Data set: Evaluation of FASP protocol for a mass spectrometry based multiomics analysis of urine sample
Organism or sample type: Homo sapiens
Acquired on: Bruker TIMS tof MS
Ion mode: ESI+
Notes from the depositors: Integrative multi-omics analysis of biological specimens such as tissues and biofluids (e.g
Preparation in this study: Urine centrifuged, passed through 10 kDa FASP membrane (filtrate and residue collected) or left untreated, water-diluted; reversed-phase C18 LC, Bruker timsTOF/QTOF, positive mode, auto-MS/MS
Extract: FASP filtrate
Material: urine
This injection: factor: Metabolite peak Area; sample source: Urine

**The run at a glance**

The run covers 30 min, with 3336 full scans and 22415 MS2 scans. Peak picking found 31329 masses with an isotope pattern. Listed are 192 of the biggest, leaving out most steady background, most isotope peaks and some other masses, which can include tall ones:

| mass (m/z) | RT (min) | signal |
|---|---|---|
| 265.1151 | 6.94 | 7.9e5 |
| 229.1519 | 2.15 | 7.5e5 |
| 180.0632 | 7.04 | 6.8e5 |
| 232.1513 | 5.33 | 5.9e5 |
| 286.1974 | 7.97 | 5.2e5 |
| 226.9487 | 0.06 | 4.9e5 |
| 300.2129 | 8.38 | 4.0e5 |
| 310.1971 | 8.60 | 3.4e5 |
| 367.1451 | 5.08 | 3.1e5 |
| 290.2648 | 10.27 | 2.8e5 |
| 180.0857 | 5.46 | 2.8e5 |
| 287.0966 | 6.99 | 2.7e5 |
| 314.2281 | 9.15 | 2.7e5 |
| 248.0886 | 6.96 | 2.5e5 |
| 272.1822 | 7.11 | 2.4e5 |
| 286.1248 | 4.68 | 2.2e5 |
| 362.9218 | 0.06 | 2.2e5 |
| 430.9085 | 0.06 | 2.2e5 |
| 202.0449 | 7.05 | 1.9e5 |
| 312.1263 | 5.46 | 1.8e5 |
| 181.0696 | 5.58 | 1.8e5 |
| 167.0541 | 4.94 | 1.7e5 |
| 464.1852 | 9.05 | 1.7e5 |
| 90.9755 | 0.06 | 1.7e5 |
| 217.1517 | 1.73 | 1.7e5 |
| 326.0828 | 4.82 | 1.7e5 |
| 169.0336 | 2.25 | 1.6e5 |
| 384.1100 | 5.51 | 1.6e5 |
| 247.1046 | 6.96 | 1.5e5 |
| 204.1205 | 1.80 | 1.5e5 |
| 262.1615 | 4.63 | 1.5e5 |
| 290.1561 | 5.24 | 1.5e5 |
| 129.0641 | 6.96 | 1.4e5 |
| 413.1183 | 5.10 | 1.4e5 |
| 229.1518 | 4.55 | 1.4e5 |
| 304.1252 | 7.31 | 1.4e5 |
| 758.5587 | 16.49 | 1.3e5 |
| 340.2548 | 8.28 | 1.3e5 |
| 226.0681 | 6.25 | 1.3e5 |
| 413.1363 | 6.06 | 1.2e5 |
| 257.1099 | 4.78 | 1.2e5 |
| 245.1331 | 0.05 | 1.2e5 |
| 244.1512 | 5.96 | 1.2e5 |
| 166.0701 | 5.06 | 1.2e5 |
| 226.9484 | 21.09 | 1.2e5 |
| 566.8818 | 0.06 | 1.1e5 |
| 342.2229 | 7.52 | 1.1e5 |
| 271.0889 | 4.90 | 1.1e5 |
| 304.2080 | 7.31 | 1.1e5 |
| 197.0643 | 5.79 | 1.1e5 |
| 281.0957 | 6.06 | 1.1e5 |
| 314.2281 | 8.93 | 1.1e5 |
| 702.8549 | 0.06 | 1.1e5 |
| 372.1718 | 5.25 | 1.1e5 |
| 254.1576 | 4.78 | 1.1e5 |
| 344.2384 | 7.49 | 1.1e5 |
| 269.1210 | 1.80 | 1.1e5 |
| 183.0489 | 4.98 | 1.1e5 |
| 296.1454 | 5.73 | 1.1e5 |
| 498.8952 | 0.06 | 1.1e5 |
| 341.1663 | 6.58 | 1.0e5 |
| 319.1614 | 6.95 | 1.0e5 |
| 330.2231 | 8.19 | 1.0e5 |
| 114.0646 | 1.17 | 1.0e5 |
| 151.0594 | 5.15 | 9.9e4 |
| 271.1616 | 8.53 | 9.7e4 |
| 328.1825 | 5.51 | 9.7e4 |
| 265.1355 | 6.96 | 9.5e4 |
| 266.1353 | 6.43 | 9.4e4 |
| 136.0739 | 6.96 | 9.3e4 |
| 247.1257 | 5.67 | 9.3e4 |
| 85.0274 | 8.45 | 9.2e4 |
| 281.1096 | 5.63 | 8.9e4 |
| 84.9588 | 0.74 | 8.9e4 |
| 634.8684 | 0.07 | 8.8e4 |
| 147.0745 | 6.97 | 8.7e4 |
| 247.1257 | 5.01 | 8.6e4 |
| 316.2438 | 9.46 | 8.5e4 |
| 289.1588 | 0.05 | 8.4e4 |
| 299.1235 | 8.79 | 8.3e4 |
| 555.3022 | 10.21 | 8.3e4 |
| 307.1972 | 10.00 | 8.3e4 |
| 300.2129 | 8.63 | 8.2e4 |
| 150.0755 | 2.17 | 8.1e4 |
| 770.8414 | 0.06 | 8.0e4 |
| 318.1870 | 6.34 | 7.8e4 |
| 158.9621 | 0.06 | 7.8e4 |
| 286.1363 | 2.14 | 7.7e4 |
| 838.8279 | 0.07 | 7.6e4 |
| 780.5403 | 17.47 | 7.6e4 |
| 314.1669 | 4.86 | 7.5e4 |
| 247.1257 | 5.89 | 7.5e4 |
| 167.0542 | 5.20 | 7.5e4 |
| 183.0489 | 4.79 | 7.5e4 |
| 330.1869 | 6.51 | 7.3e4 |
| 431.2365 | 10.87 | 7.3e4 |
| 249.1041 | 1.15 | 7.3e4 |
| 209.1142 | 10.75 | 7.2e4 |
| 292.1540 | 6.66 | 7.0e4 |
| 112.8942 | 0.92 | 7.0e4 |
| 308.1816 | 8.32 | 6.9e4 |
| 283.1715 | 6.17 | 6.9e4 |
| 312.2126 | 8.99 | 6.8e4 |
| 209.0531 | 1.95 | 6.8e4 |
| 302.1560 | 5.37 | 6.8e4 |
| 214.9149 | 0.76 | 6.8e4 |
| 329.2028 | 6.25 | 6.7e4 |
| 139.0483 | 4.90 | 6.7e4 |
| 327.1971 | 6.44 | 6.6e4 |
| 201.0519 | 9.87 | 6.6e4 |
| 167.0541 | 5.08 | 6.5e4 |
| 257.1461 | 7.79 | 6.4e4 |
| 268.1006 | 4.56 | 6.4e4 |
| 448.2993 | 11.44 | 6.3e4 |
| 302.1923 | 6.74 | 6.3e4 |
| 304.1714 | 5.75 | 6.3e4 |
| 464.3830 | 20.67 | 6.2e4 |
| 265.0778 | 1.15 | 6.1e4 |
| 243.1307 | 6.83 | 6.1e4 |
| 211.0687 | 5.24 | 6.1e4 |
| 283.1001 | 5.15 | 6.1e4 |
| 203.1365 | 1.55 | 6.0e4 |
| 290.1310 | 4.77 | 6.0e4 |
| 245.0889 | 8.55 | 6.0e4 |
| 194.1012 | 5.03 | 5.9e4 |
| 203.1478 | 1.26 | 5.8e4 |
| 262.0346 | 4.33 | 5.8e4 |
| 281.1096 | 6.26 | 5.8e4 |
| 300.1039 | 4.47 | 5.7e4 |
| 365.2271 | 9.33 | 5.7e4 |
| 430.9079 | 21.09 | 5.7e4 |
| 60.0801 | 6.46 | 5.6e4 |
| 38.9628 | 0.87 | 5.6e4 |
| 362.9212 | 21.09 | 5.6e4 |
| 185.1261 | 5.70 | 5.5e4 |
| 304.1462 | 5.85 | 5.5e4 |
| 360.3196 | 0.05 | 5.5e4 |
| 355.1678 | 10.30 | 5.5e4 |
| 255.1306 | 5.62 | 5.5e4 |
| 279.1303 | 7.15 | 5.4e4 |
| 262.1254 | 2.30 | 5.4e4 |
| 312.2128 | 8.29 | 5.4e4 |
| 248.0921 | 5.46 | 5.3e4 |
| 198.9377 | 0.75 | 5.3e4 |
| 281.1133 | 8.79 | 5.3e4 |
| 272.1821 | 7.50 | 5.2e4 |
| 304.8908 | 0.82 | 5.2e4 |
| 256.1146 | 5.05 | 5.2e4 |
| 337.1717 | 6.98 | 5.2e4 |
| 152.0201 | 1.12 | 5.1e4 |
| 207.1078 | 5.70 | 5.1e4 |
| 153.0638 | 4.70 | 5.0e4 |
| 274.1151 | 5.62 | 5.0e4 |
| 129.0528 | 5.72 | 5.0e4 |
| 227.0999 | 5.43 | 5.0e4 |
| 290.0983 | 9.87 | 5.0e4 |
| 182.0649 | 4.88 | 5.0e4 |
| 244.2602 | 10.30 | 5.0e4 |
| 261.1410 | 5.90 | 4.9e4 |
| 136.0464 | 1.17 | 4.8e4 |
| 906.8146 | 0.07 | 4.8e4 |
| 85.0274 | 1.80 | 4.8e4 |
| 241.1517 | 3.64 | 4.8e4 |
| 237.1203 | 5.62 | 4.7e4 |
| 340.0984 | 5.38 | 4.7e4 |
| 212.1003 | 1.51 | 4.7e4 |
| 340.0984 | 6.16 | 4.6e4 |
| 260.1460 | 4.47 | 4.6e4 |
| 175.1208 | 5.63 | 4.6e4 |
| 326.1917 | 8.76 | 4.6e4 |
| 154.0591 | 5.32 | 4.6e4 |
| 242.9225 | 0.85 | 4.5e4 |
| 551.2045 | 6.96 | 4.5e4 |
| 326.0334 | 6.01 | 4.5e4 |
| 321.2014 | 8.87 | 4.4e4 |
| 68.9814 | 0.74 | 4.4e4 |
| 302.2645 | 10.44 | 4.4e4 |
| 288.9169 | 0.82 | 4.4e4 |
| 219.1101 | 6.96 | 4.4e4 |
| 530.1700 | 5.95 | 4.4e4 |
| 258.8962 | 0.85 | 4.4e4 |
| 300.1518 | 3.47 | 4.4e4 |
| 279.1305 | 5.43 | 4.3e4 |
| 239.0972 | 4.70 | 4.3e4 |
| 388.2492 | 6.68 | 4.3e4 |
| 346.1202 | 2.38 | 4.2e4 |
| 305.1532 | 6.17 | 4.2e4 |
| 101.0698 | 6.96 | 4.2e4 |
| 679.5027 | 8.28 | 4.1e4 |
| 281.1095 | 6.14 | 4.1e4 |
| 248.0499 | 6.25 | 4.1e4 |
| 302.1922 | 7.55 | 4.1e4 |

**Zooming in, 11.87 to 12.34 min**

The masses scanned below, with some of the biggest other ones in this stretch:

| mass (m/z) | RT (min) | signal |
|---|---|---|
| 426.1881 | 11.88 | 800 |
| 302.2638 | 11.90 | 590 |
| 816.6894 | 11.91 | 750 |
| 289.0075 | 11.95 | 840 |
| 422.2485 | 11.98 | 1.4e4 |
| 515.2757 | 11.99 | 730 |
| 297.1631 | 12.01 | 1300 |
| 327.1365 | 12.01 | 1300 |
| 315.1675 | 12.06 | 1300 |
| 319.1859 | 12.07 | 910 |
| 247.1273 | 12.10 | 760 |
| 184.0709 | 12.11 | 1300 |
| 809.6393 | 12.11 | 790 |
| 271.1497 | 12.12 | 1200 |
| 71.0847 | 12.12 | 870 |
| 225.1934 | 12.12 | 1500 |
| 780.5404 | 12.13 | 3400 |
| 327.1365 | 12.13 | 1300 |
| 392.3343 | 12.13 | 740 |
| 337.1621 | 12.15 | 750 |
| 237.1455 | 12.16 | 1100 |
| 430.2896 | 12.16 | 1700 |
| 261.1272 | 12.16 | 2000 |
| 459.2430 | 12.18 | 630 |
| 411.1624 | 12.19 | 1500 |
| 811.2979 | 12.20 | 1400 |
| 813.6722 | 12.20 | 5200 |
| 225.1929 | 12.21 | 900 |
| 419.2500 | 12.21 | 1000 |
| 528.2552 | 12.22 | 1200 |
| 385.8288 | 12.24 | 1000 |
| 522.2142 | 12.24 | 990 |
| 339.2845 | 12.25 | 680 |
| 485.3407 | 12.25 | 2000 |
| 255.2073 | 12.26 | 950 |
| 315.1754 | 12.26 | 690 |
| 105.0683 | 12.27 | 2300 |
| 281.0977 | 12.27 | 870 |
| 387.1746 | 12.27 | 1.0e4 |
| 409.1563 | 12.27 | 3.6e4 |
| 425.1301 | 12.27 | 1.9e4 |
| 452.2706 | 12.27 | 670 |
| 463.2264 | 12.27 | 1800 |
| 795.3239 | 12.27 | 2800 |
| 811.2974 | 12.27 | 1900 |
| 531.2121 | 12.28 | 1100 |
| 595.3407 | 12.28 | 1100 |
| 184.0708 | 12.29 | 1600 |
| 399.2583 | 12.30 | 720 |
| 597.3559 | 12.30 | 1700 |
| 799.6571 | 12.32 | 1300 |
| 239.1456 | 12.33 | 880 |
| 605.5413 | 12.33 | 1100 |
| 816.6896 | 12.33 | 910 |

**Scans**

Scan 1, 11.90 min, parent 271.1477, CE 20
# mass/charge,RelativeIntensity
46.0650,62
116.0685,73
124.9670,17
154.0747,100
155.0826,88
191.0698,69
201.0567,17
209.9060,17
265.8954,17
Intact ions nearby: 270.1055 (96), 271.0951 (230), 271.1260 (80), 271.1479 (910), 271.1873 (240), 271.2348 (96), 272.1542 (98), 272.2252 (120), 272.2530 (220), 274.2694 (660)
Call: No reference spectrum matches. No confident formula. Low-mass fragments fit 116.0685 C5H10NO2+, 46.0650 C2H8N+.

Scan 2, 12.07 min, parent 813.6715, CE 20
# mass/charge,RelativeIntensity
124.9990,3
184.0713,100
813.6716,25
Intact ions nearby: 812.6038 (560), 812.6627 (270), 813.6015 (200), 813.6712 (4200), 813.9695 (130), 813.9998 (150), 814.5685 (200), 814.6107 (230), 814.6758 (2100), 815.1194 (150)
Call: Lipid SM 42:2;O2 (C47H93N2O6P, [M+H]+); chains and positions are not fixed. Estimated probability 0.93.
Annotated peaks:
  184.0713 C5H15NO4P+
  813.6716 C47H94N2O6P+ precursor

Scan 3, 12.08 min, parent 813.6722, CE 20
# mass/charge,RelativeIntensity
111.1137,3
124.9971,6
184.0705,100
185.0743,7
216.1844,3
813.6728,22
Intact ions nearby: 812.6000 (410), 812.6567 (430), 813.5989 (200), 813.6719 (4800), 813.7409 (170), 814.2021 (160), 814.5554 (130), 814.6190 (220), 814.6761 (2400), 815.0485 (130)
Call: Lipid SM 42:2;O2 (C47H93N2O6P, [M+H]+); chains and positions are not fixed. Estimated probability 0.92.
Annotated peaks:
  124.9971 C4HN2O3+
  184.0705 C5H15NO4P+
  813.6728 C47H94N2O6P+ precursor

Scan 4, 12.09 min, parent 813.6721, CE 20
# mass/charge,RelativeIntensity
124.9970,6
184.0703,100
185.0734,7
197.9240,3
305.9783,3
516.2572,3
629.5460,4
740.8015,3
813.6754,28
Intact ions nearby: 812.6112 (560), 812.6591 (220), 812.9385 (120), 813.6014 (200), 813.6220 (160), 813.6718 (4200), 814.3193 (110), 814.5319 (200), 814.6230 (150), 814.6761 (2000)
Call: Lipid SM 42:2;O2 (C47H93N2O6P, [M+H]+); chains and positions are not fixed. Estimated probability 0.91.
Annotated peaks:
  124.9970 C4HN2O3+
  184.0703 C5H15NO4P+
  813.6754 C47H94N2O6P+ precursor

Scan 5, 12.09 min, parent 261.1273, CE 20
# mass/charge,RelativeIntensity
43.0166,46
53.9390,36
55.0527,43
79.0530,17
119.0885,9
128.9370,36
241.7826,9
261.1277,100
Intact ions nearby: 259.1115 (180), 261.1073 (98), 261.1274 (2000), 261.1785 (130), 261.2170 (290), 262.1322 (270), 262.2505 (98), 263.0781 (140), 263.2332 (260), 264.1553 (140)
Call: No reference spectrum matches. No confident formula. Low-mass fragments fit 55.0527 C4H7+, 43.0166 C2H3O+.

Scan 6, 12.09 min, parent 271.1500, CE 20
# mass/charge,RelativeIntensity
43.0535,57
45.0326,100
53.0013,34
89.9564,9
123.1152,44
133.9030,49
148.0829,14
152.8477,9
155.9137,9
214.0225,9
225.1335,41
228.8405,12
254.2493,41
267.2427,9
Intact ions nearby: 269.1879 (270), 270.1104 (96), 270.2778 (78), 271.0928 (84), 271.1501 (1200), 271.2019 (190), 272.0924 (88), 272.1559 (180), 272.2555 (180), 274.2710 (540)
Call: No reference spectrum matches. No confident formula. Low-mass fragments fit 45.0326 C2H5O+, 43.0535 C3H7+.

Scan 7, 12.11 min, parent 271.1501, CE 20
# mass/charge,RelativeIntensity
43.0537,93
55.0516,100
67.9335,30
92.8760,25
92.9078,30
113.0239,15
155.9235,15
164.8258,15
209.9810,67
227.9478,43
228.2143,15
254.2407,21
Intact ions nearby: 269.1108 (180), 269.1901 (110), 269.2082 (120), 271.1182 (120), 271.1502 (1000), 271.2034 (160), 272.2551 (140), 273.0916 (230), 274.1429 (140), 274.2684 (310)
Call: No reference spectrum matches. No confident formula. Low-mass fragments fit 43.0537 C3H7+.

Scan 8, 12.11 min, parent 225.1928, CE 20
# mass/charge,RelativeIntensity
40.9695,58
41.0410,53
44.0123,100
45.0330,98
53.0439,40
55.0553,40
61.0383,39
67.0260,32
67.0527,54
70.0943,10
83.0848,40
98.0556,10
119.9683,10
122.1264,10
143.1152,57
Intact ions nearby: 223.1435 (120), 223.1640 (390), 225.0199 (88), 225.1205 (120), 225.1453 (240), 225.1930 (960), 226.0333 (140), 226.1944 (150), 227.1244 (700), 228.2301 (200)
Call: [M+H]+ of C13H24N2O, probably Dicyclohexylurea, O=C(NC1CCCCC1)NC1CCCCC1. Estimated probability 0.84.
Ranked candidates for C13H24N2O [M+H]+:
  Dicyclohexylurea, O=C(NC1CCCCC1)NC1CCCCC1, p=0.84
  other, p=0.16
Annotated peaks:
  44.0123 CH2NO+
  45.0330 C2H5O+
  55.0553 C4H7+
  67.0527 C5H7+
  83.0848 C6H11+

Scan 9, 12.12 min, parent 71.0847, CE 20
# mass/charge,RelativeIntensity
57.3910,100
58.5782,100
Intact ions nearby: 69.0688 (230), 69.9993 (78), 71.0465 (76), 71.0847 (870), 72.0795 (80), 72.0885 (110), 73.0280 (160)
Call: Ion formula C5H11+; adduct and structure open. May be an in-source fragment. Some main peaks are unassigned, so the spectrum may be mixed.

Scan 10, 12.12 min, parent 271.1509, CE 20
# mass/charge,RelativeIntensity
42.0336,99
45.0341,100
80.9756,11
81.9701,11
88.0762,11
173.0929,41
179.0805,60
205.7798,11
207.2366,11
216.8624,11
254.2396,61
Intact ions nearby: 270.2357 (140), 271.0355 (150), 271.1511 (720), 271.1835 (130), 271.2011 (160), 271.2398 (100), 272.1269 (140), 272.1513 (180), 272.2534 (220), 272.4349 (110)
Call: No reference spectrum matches. No confident formula. Low-mass fragments fit 88.0762 C4H10NO+, 45.0341 C2H5O+, 42.0336 C2H4N+. The spectrum may be mixed.

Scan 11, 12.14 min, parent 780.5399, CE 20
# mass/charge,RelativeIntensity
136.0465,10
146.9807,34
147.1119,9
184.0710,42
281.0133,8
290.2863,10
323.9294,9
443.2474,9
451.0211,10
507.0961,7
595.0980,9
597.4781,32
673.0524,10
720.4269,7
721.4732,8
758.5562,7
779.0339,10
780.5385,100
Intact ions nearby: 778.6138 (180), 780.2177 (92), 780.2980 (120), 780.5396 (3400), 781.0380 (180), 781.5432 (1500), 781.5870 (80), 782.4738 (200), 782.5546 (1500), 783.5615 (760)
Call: Ion formula C42H80NNaO8P+; adduct and structure open. Estimated probability 0.93. Class: Glycerophospholipids. Another ion of the same compound would help confirm this.
Annotated peaks:
  146.9807 C2H5NaO4P+
  721.4732 C39H71NaO8P+ loss of C3H9N
  780.5385 C42H80NNaO8P+ precursor

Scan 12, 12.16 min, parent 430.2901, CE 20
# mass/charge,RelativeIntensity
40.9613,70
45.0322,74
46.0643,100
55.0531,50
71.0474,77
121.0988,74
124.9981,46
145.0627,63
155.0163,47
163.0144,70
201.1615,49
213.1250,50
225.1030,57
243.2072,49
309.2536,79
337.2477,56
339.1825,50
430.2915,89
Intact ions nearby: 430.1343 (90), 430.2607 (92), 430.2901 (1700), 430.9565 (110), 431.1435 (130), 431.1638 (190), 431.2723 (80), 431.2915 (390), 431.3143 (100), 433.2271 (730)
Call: Best ion formula, uncertain: C26H40NO4+. This scan alone may not settle the call. Estimated probability 0.69.
Annotated peaks:
  45.0322 C2H5O+
  46.0643 C2H8N+
  55.0531 C4H7+
  71.0474 C4H7O+
  121.0988 C9H13+
  145.0627 C10H9O+
  201.1615 C15H21+
  213.1250 C15H17O+
  243.2072 C18H27+
  309.2536 C23H33+
  337.2477 C24H33O+ loss of C2H7NO3
  430.2915 C26H40NO4+ precursor

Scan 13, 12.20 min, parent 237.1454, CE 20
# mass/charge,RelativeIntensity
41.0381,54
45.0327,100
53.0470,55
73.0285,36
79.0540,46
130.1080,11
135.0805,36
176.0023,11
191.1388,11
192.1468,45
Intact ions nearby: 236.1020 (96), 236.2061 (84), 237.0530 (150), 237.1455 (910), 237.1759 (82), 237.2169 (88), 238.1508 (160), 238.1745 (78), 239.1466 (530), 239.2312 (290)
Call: Likely formula C14H20O3 ([M+H]+, ion C14H21O3+). This scan alone may not settle the call. Estimated probability 0.72.
Annotated peaks:
  41.0381 C3H5+
  45.0327 C2H5O+
  73.0285 C3H5O2+
  79.0540 C6H7+
  135.0805 C9H11O+

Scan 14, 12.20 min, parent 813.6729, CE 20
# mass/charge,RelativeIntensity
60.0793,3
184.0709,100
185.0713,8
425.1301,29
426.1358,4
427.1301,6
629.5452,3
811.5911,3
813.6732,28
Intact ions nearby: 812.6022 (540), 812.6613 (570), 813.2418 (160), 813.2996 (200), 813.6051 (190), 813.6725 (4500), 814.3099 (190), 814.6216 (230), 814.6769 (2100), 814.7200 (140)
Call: Likely formula C47H93N2O6P ([M+H]+, ion C47H94N2O6P+). Estimated probability 0.78. Class: Sphingolipids.
Annotated peaks:
  184.0709 C5H15NO4P+
  813.6732 C47H94N2O6P+ precursor

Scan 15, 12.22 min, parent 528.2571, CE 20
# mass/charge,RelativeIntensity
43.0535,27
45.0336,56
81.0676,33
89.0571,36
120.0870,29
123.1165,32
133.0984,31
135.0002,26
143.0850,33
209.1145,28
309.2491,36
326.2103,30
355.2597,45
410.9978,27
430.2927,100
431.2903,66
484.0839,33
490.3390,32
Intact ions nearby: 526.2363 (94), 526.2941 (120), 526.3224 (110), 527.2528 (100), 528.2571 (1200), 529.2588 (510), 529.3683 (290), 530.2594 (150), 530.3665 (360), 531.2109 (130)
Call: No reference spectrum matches. No confident formula. Low-mass fragments fit 45.0336 C2H5O+, 43.0535 C3H7+.

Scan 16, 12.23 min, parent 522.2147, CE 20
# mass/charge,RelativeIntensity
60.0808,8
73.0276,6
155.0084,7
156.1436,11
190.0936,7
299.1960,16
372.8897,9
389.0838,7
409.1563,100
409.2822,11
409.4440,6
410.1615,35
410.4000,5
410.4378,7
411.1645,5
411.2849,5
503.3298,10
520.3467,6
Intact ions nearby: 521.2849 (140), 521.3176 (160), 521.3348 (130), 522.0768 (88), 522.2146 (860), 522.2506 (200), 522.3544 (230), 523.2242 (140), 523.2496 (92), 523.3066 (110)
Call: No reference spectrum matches. Ranked ion formulas (unconfirmed): C27H37KN3O3S+ 0.64. If right, neutral C27H37N3O3S, [M+K]+. Assuming C27H37KN3O3S+: fragments: 409.2822 C26H37N2O2+, 73.0276 C3H5O2+, 60.0808 C3H10N+.

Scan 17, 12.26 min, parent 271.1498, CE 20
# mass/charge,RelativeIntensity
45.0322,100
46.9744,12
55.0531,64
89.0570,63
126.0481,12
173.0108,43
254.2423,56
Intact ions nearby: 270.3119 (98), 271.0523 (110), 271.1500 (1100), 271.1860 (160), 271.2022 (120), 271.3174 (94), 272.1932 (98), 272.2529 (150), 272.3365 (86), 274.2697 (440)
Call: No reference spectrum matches. No confident formula. Low-mass fragments fit 55.0531 C4H7+, 45.0322 C2H5O+.

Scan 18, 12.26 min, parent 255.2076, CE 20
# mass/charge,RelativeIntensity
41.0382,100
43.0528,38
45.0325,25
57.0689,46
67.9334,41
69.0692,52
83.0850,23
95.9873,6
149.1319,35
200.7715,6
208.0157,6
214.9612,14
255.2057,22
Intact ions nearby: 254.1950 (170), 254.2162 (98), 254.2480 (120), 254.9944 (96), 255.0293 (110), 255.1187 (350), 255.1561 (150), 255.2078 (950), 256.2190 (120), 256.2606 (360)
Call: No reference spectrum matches. Ranked ion formulas (unconfirmed): C19H27+ 0.46; C14H27N2O2+ 0.18. Low-mass fragments fit 83.0850 C6H11+, 69.0692 C5H9+, 57.0689 C4H9+, 45.0325 C2H5O+, 43.0528 C3H7+, 41.0382 C3H5+.

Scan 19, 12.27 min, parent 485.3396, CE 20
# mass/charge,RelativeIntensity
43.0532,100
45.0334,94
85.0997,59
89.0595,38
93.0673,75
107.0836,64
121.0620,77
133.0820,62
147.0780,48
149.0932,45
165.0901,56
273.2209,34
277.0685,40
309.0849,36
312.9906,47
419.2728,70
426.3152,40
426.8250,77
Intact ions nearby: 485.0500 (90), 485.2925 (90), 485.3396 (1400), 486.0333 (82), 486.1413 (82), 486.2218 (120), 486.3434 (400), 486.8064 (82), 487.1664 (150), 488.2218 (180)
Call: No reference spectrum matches. No confident formula. Low-mass fragments fit 89.0595 C4H9O2+, 85.0997 C6H13+, 45.0334 C2H5O+, 43.0532 C3H7+.

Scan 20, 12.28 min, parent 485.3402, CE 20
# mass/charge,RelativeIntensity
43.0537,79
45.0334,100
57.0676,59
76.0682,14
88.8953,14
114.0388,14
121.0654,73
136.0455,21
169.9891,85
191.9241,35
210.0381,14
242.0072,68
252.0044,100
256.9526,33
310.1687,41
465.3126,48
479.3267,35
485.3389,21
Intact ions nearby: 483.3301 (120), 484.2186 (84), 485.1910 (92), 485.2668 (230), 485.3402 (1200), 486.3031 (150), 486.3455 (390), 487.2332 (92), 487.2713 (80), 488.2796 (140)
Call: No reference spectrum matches. No confident formula. Low-mass fragments fit 45.0334 C2H5O+, 43.0537 C3H7+.

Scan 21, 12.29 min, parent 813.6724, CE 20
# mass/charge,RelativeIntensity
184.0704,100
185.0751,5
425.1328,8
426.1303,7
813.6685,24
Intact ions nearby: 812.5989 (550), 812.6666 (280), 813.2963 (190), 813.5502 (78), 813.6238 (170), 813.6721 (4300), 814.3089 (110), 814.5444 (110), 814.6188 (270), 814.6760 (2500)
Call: Lipid SM 42:2;O2 (C47H93N2O6P, [M+H]+); chains and positions are not fixed. Estimated probability 0.92.
Annotated peaks:
  184.0704 C5H15NO4P+

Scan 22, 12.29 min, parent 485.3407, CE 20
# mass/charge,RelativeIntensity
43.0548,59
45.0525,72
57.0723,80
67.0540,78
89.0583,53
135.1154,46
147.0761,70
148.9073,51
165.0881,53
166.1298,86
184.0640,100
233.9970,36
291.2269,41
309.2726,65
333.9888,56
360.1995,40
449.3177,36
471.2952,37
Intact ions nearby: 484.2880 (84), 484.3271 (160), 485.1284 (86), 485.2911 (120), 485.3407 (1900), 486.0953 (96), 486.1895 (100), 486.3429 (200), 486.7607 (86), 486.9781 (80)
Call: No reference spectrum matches. No confident formula. Losses from the precursor: 2 H2O to 449.3177. Low-mass fragments fit 89.0583 C4H9O2+, 43.0548 C3H7+.

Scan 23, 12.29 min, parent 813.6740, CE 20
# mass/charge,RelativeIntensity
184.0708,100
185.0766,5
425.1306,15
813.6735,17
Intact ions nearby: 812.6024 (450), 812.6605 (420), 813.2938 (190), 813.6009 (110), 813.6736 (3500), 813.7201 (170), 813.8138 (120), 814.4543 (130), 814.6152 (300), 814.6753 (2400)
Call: Lipid SM 42:2;O2 (C47H93N2O6P, [M+H]+); chains and positions are not fixed. Estimated probability 0.92.
Annotated peaks:
  184.0708 C5H15NO4P+
  813.6735 C47H94N2O6P+ precursor

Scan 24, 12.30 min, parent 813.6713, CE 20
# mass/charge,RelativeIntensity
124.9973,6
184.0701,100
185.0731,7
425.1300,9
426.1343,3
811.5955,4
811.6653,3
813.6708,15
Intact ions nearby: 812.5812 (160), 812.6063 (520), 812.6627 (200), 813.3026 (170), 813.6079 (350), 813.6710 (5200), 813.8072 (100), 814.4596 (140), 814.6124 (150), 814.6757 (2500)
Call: Ion formula C47H94N2O6P+; adduct and structure open.

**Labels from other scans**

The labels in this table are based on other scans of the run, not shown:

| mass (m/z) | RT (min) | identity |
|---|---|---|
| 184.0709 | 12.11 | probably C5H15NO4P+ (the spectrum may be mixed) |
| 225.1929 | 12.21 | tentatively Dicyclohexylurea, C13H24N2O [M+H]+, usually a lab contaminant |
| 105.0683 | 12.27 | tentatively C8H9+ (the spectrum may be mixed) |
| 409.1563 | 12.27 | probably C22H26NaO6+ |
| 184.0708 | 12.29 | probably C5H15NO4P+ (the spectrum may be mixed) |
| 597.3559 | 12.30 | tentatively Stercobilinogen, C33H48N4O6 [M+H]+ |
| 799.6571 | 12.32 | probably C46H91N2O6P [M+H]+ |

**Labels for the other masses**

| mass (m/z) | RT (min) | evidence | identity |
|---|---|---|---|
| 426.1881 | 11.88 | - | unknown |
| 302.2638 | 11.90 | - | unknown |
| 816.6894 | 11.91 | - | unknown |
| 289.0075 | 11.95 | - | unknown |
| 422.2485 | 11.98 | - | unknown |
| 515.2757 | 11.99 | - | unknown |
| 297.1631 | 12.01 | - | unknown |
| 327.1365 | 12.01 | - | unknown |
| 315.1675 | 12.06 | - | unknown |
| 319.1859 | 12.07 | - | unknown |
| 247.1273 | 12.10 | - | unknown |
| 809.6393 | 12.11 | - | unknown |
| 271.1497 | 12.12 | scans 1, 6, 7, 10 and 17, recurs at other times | unknown (perhaps background, or a peak's tail) |
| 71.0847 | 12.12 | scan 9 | probably C5H11+ (the spectrum may be mixed) |
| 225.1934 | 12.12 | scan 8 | likely Dicyclohexylurea, C13H24N2O [M+H]+, usually a lab contaminant |
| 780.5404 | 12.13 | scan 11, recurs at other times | probably C42H80NNaO8P+ (perhaps background, or a peak's tail) |
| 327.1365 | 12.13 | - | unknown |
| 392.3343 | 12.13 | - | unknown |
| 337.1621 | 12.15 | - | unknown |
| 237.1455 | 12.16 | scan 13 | probably C14H20O3 [M+H]+ |
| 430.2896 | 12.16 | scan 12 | tentatively C26H40NO4+ |
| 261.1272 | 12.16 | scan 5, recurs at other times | unknown (perhaps background, or a peak's tail) |
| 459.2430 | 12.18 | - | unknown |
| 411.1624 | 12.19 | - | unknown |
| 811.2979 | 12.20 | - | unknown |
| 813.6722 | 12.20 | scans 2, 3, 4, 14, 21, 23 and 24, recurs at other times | SM 42:2;O2, C47H93N2O6P [M+H]+ (perhaps background, or a peak's tail) |
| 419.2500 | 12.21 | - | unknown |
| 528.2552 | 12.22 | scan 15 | unknown |
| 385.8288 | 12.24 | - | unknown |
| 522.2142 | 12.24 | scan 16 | unknown |
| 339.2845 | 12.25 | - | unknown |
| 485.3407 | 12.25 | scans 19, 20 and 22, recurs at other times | unknown (perhaps background, or a peak's tail) |
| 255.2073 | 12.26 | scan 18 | unknown |
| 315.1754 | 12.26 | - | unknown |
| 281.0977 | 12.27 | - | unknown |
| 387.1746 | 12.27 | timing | probably [M+H]+ of the molecule that gives 409.1563 (C22H26O6) |
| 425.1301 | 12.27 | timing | probably [M+K]+ of the molecule that gives 409.1563 (C22H26O6) |
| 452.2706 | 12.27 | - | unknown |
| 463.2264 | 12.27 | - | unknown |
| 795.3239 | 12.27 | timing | probably [2M+Na]+ of the molecule that gives 409.1563 (C22H26O6) |
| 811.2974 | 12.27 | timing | probably [2M+K]+ of the molecule that gives 409.1563 (C22H26O6) |
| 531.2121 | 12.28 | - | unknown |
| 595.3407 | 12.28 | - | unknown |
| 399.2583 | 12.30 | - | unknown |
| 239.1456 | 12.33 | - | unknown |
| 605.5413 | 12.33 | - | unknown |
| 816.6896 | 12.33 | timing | probably [M+NH4]+ of the molecule that gives 799.6571 (C46H91N2O6P) |

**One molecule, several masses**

- At 12.27 min, 5 masses probably come from one molecule, C22H26O6: 409.1563 [M+Na]+, 387.1746 [M+H]+, 425.1301 [M+K]+, 795.3239 [2M+Na]+ and 811.2974 [2M+K]+.
- At 12.32 min, 2 masses probably come from one molecule, C46H91N2O6P: 799.6571 [M+H]+ and 816.6896 [M+NH4]+.